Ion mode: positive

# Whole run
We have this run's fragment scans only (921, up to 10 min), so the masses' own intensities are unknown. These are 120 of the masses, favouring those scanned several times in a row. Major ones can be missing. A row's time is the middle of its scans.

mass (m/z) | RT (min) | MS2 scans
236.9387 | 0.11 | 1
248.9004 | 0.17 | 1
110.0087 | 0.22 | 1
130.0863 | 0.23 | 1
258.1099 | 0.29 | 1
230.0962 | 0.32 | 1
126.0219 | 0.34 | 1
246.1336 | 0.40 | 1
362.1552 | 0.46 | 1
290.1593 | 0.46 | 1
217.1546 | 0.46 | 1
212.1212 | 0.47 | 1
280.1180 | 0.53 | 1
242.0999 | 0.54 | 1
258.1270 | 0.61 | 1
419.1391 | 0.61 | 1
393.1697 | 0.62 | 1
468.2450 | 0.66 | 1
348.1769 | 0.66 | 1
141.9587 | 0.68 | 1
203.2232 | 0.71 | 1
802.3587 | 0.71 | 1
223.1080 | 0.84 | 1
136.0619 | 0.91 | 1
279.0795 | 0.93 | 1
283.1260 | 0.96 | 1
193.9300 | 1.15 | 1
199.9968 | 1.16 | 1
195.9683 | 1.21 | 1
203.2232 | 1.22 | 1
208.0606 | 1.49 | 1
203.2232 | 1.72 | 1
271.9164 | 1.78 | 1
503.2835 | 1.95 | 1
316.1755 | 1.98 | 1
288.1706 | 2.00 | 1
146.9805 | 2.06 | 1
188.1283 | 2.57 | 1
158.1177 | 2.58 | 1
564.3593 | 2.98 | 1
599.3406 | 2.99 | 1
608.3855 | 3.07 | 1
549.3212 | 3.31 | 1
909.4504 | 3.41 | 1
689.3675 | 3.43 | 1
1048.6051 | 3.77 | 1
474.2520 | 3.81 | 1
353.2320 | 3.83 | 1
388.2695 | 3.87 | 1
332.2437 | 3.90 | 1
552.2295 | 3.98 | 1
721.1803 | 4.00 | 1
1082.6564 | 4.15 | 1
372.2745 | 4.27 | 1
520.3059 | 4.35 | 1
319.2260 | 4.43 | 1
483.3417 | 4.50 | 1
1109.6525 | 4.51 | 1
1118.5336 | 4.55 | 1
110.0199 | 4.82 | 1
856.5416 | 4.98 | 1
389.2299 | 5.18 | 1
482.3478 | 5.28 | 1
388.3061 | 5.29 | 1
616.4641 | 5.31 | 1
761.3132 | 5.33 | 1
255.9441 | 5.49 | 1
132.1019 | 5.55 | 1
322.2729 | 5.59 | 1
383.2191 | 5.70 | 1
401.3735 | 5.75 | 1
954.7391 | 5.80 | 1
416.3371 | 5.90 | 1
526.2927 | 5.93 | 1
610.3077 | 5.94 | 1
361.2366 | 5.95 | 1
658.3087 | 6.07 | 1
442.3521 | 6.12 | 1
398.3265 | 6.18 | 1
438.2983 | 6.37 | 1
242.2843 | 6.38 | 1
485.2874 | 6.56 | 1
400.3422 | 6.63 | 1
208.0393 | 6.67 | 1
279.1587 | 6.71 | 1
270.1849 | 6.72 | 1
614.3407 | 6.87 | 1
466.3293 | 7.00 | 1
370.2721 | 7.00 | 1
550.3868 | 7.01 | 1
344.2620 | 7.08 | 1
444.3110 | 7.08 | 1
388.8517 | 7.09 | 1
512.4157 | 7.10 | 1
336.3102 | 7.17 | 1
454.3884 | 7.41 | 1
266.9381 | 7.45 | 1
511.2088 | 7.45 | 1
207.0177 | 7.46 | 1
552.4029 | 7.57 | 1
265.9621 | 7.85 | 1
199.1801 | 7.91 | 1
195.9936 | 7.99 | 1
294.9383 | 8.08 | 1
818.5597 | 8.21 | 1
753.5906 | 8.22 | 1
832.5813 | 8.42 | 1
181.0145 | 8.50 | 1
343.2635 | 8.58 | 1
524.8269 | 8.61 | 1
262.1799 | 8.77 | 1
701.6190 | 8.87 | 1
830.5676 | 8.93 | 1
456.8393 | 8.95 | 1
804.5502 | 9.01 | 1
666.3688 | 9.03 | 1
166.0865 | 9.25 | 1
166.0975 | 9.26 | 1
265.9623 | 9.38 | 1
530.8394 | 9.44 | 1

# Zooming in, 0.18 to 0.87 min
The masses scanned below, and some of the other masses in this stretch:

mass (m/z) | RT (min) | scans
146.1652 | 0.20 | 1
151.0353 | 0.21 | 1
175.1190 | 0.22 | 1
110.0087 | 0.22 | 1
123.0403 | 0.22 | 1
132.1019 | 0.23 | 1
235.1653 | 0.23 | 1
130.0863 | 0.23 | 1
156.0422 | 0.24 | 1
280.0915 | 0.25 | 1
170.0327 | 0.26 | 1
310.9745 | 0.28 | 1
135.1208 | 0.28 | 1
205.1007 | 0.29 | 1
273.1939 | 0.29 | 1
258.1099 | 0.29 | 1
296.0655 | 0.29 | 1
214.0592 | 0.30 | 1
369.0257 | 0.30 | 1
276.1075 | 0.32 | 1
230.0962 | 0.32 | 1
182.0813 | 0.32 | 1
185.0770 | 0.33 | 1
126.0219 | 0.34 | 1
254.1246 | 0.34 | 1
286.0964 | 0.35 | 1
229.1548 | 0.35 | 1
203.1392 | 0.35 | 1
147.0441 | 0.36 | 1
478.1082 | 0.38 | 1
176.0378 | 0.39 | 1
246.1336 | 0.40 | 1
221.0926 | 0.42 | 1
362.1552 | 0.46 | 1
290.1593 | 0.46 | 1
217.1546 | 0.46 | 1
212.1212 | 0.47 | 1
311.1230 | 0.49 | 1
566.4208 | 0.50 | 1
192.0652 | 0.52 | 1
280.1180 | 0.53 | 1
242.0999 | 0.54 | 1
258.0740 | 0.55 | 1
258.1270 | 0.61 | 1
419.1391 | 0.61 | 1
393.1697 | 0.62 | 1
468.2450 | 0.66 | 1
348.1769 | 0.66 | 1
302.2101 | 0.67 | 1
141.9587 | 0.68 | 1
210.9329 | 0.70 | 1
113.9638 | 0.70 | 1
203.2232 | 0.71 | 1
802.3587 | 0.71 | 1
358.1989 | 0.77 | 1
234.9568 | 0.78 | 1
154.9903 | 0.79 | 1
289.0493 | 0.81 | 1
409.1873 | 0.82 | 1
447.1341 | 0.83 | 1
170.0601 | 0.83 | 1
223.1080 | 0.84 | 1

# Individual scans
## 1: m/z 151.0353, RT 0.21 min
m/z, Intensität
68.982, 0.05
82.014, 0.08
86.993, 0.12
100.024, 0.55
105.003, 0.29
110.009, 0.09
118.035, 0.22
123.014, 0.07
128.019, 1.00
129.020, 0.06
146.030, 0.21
Reads as magnesium adduct ion (MgC5H7N2O2+).

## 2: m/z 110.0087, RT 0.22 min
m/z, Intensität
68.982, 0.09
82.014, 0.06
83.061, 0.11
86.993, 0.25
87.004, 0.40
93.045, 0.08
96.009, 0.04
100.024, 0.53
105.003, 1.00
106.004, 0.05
Reads as magnesium adduct ion (MgC3H4NO2+).

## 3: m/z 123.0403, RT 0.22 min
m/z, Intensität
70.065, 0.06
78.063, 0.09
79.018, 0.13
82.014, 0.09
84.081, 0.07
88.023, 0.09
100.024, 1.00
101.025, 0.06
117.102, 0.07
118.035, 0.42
Reads as magnesium adduct ion (MgC4H7N2O+). This scan alone may not settle the call.

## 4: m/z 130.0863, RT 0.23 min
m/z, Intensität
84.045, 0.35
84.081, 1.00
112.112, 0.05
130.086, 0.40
[M+H]+ of C6H11NO2; best candidate, uncertain: Pipecolic acid, O=C(O)C1CCCCN1. Likely class: Carboxylic acids and derivatives.
Fragment ions: 84.045: C4H6NO+; 84.081: C5H10N+; 130.086: C6H12NO2+ (precursor)
Structure candidates for C6H11NO2 [M+H]+, most likely first: Pipecolic acid, O=C(O)C1CCCCN1 70%; none of these 30%

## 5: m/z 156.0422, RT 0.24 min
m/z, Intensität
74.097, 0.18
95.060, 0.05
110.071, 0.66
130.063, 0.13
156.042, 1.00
Likely inorganic or metal-containing ion. This scan alone may not settle the call.

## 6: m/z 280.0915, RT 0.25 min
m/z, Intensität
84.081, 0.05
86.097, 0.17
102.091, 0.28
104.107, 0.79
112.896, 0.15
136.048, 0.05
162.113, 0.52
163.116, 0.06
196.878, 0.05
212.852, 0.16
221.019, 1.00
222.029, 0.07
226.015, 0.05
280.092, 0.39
[M+Na]+ of C8H20NO6P, probably Glycero-3-phosphocholine, C[N+](C)(C)CCOP(=O)([O-])OCC(O)CO.
Fragment ions: 84.081: C5H10N+; 86.097: C5H12N+; 102.091: C5H12NO+; 104.107: C5H14NO+ choline; 162.113: C7H16NO3+; 221.019: C5H11NaO6P+; 280.092: C8H20NNaO6P+ (precursor)
Structure candidates for C8H20NO6P [M+Na]+, most likely first: Glycero-3-phosphocholine, C[N+](C)(C)CCOP(=O)([O-])OCC(O)CO 89%; none of these 11%

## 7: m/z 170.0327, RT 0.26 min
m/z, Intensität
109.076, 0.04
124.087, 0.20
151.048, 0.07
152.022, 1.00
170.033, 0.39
[M+K]+ of C4H9N3O2, probably Creatine, CN(CC(=O)O)C(=N)N. Another ion of the same compound would help confirm this.
Fragment ions: 152.022: C4H7KN3O+; 170.033: C4H9KN3O2+ (precursor)

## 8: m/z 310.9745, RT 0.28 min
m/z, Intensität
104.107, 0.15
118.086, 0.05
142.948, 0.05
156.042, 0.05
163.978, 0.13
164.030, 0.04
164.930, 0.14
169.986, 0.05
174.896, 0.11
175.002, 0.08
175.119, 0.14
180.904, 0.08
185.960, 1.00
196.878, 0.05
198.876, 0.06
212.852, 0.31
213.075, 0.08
Likely inorganic or metal-containing ion. This scan alone may not settle the call.

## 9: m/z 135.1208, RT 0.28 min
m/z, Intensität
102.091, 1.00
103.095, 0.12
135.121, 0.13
Ion formula probably C6H16NO2+. The selected precursor is its M+1 isotope peak.

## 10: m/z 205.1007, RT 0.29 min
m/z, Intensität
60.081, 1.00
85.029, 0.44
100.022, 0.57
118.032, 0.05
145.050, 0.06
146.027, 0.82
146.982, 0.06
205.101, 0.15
Ion formula probably C8H17N2O2S+. Likely class: Carboxylic acids and derivatives.
Fragment ions: 60.081: C3H10N+; 85.029: C4H5O2+; 100.022: C4H6NS+; 118.032: C4H8NOS+; 146.027: C5H8NO2S+; 205.101: C8H17N2O2S+ (precursor)
Structure candidates for C8H17N2O2S [M]+, most likely first: C[N+](C)(C)CC1NC(C(=O)O)CS1 (in silico) 17%; none of these 83%

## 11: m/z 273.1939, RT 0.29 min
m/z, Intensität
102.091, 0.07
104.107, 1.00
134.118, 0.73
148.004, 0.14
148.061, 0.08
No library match. Formula: undetermined. By mass alone: 134.118 C6H16NO2+, 104.107 C5H14NO+, 102.091 C5H12NO+.

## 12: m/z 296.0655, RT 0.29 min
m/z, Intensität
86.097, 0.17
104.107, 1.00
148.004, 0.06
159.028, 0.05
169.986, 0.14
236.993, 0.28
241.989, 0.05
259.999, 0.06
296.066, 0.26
Elutes with scan 6, and together they fit one molecule, C8H20NO6P, as [M+Na]+ there and [M+K]+ here. [M+K]+ of C8H20NO6P, probably Glycero-3-phosphocholine, C[N+](C)(C)CCOP(=O)([O-])OCC(O)CO.
Fragment ions: 86.097: C5H12N+; 104.107: C5H14NO+ choline; 236.993: C5H11KO6P+; 296.066: C8H20KNO6P+ (precursor)
Structure candidates for C8H20NO6P [M+K]+, most likely first: Glycero-3-phosphocholine, C[N+](C)(C)CCOP(=O)([O-])OCC(O)CO 80%; none of these 20%

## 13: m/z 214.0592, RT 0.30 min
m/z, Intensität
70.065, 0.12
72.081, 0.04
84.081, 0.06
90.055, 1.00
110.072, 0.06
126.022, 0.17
Ion formula probably C6H13KN3O3+. This scan alone may not settle the call.
Fragment ions: 70.065: C4H8N+; 72.081: C4H10N+; 84.081: C5H10N+; 90.055: C3H8NO2+; 110.072: C5H8N3+
Structure candidates for C6H13N3O3 [M+K]+, most likely first: Citrulline, NC(=O)NCCCC(N)C(=O)O 18%; none of these 82%

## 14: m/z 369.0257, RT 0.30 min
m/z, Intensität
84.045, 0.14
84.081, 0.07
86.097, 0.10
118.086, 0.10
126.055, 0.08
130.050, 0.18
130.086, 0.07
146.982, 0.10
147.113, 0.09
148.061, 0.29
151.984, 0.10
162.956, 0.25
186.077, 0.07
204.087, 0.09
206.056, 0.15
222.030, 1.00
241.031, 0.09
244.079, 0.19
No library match. Formula: undetermined. By mass alone: 148.061 C5H10NO4+, 147.113 C6H15N2O2+, 130.086 C6H12NO2+, 130.050 C5H8NO3+, 126.055 C6H8NO2+, 118.086 C5H12NO2+, 86.097 C5H12N+, 84.081 C5H10N+, 84.045 C4H6NO+.

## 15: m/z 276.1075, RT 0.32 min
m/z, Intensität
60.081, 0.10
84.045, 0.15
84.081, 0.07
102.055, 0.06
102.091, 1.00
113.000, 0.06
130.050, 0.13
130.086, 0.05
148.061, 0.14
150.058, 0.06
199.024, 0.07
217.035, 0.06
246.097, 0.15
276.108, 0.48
Ion formula probably C11H18NO7+. Another ion of the same compound would help confirm this.
Fragment ions: 60.081: C3H10N+; 84.045: C4H6NO+; 84.081: C5H10N+; 102.055: C4H8NO2+; 102.091: C5H12NO+; 130.050: C5H8NO3+; 130.086: C6H12NO2+; 148.061: C5H10NO4+; 199.024: C8H7O6+; 217.035: C8H9O7+; 246.097: C10H16NO6+; 276.108: C11H18NO7+ (precursor)

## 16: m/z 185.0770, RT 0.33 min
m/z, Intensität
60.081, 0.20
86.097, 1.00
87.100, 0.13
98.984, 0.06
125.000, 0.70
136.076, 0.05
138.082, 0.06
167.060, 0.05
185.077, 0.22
Composition C5H15NO4P+; not identified further. The selected precursor is its M+1 isotope peak.

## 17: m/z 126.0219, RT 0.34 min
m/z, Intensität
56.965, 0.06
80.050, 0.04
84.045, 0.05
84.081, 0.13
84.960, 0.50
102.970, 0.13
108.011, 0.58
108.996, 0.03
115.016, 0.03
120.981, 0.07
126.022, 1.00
Best structure, with high confidence: Taurine, NCCS(=O)(=O)O (C2H7NO3S, [M+H]+).

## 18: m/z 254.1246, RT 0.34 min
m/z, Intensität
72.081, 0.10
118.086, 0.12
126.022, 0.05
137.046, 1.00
Ion formula probably C10H16N5O3+.
Fragment ions: 72.081: C4H10N+; 118.086: C5H12NO2+; 137.046: C5H5N4O+

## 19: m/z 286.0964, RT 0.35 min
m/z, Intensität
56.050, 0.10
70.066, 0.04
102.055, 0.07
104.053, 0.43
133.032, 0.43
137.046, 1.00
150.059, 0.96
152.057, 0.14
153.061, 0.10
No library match. Candidate ion formulas, none certain: C10H16N5O3S+ 0.10. By mass alone: 137.046 C5H5N4O+, 102.055 C4H8NO2+, 56.050 C3H6N+.

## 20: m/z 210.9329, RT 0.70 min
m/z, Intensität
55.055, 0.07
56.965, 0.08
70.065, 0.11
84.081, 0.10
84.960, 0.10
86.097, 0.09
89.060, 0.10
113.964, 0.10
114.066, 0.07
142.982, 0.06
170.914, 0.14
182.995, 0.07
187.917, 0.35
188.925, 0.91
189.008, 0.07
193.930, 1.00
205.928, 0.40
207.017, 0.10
Likely inorganic or metal-containing ion.

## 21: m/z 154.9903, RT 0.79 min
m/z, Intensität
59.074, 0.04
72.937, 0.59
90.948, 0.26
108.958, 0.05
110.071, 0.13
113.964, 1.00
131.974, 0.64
Likely inorganic or metal-containing ion.

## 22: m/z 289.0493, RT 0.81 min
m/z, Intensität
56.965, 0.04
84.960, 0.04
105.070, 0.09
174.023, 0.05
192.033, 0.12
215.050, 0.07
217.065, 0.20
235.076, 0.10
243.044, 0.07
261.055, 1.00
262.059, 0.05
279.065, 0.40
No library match. Formula: undetermined. Neutral losses: CO to 261.055. By mass alone: 105.070 C8H9+.

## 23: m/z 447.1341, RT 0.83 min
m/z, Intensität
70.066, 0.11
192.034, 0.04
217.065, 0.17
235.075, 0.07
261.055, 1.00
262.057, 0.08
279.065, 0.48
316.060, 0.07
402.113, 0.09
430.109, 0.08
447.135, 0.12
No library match. Candidate ion formulas, none certain: C20H23N4O6S+ 0.63. Top candidate: [M+H]+ of C20H22N4O6S. Assuming C20H23N4O6S+: assigned ions: 430.109 C20H20N3O6S+, 402.113 C19H20N3O5S+, 192.034 C6H10NO4S+, 70.066 C4H8N+.

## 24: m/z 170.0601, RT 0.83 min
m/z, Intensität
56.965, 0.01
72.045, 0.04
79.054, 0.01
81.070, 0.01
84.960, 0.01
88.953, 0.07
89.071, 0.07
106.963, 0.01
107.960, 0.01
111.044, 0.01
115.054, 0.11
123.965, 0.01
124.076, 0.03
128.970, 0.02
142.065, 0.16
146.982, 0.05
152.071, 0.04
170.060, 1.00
[M+H-H2O]+ of C11H9NO2; best candidate, uncertain: Indoleacrylic acid, O=C(O)C=Cc1c[nH]c2ccccc12.

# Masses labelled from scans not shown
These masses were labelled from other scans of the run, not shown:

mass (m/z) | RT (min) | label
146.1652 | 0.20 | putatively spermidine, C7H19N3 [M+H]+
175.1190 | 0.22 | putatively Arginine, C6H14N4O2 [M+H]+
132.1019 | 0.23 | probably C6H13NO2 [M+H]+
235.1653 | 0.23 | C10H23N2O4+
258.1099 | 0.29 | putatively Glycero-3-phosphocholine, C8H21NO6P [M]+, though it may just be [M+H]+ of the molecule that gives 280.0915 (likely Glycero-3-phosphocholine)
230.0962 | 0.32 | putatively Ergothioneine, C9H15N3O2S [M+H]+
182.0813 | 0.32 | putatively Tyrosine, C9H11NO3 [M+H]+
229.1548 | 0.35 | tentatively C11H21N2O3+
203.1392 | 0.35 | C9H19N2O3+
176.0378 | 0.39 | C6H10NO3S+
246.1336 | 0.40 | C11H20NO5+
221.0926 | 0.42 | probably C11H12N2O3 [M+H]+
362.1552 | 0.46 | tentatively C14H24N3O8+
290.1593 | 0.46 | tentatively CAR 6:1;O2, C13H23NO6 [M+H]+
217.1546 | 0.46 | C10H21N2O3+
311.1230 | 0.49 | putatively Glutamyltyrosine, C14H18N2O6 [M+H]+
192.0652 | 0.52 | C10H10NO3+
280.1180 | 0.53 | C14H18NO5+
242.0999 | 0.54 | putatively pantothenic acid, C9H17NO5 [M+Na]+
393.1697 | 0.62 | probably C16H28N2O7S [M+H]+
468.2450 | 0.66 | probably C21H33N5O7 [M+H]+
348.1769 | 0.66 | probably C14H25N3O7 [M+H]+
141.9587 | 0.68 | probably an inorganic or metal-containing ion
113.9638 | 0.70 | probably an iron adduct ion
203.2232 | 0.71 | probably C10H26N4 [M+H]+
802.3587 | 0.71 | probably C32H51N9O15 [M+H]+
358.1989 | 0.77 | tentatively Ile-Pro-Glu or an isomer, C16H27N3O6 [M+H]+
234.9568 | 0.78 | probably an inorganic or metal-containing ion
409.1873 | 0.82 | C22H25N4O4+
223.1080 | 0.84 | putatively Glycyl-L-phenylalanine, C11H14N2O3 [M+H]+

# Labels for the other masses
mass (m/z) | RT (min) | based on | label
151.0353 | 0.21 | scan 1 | probably a magnesium adduct ion
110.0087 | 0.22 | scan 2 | probably a magnesium adduct ion
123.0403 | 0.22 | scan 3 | probably a magnesium adduct ion
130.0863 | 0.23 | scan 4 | tentatively Pipecolic acid, C6H11NO2 [M+H]+
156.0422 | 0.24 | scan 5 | probably an inorganic or metal-containing ion
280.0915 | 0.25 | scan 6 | likely Glycero-3-phosphocholine, C8H20NO6P [M+Na]+
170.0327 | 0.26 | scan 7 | likely Creatine, C4H9N3O2 [M+K]+
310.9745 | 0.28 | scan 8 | probably an inorganic or metal-containing ion
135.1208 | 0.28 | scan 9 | perhaps an isotope peak of C6H16NO2+
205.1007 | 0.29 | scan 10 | tentatively C8H17N2O2S+
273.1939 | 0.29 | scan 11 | unknown
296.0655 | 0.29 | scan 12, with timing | probably [M+K]+ of the molecule that gives 280.0915 (likely Glycero-3-phosphocholine)
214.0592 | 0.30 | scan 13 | tentatively C6H13KN3O3+
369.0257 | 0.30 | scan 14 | unknown
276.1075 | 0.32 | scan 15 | tentatively C11H18NO7+
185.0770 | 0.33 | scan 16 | perhaps an isotope peak of C5H15NO4P+
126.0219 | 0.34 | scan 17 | likely Taurine, C2H7NO3S [M+H]+
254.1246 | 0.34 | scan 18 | tentatively C10H16N5O3+
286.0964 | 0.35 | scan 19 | unknown
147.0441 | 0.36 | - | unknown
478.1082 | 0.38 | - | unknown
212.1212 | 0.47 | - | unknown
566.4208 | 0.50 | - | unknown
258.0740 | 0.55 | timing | probably [M+K]+ of the molecule that gives 242.0999 (putatively pantothenic acid)
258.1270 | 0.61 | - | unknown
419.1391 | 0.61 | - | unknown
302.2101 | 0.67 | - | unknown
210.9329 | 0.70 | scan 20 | probably an inorganic or metal-containing ion
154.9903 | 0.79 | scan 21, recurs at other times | probably an inorganic or metal-containing ion (perhaps background, or a peak's tail)
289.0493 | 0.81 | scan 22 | unknown
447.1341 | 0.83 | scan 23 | unknown
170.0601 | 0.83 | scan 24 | tentatively Indoleacrylic acid, C11H9NO2 [M+H-H2O]+

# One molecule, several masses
- At 0.25 min, 2 masses probably come from one molecule, likely Glycero-3-phosphocholine (C8H20NO6P): 280.0915 [M+Na]+ and 296.0655 [M+K]+.
- At 0.54 min, 2 masses probably come from one molecule, putatively pantothenic acid (C9H17NO5): 242.0999 [M+Na]+ and 258.0740 [M+K]+.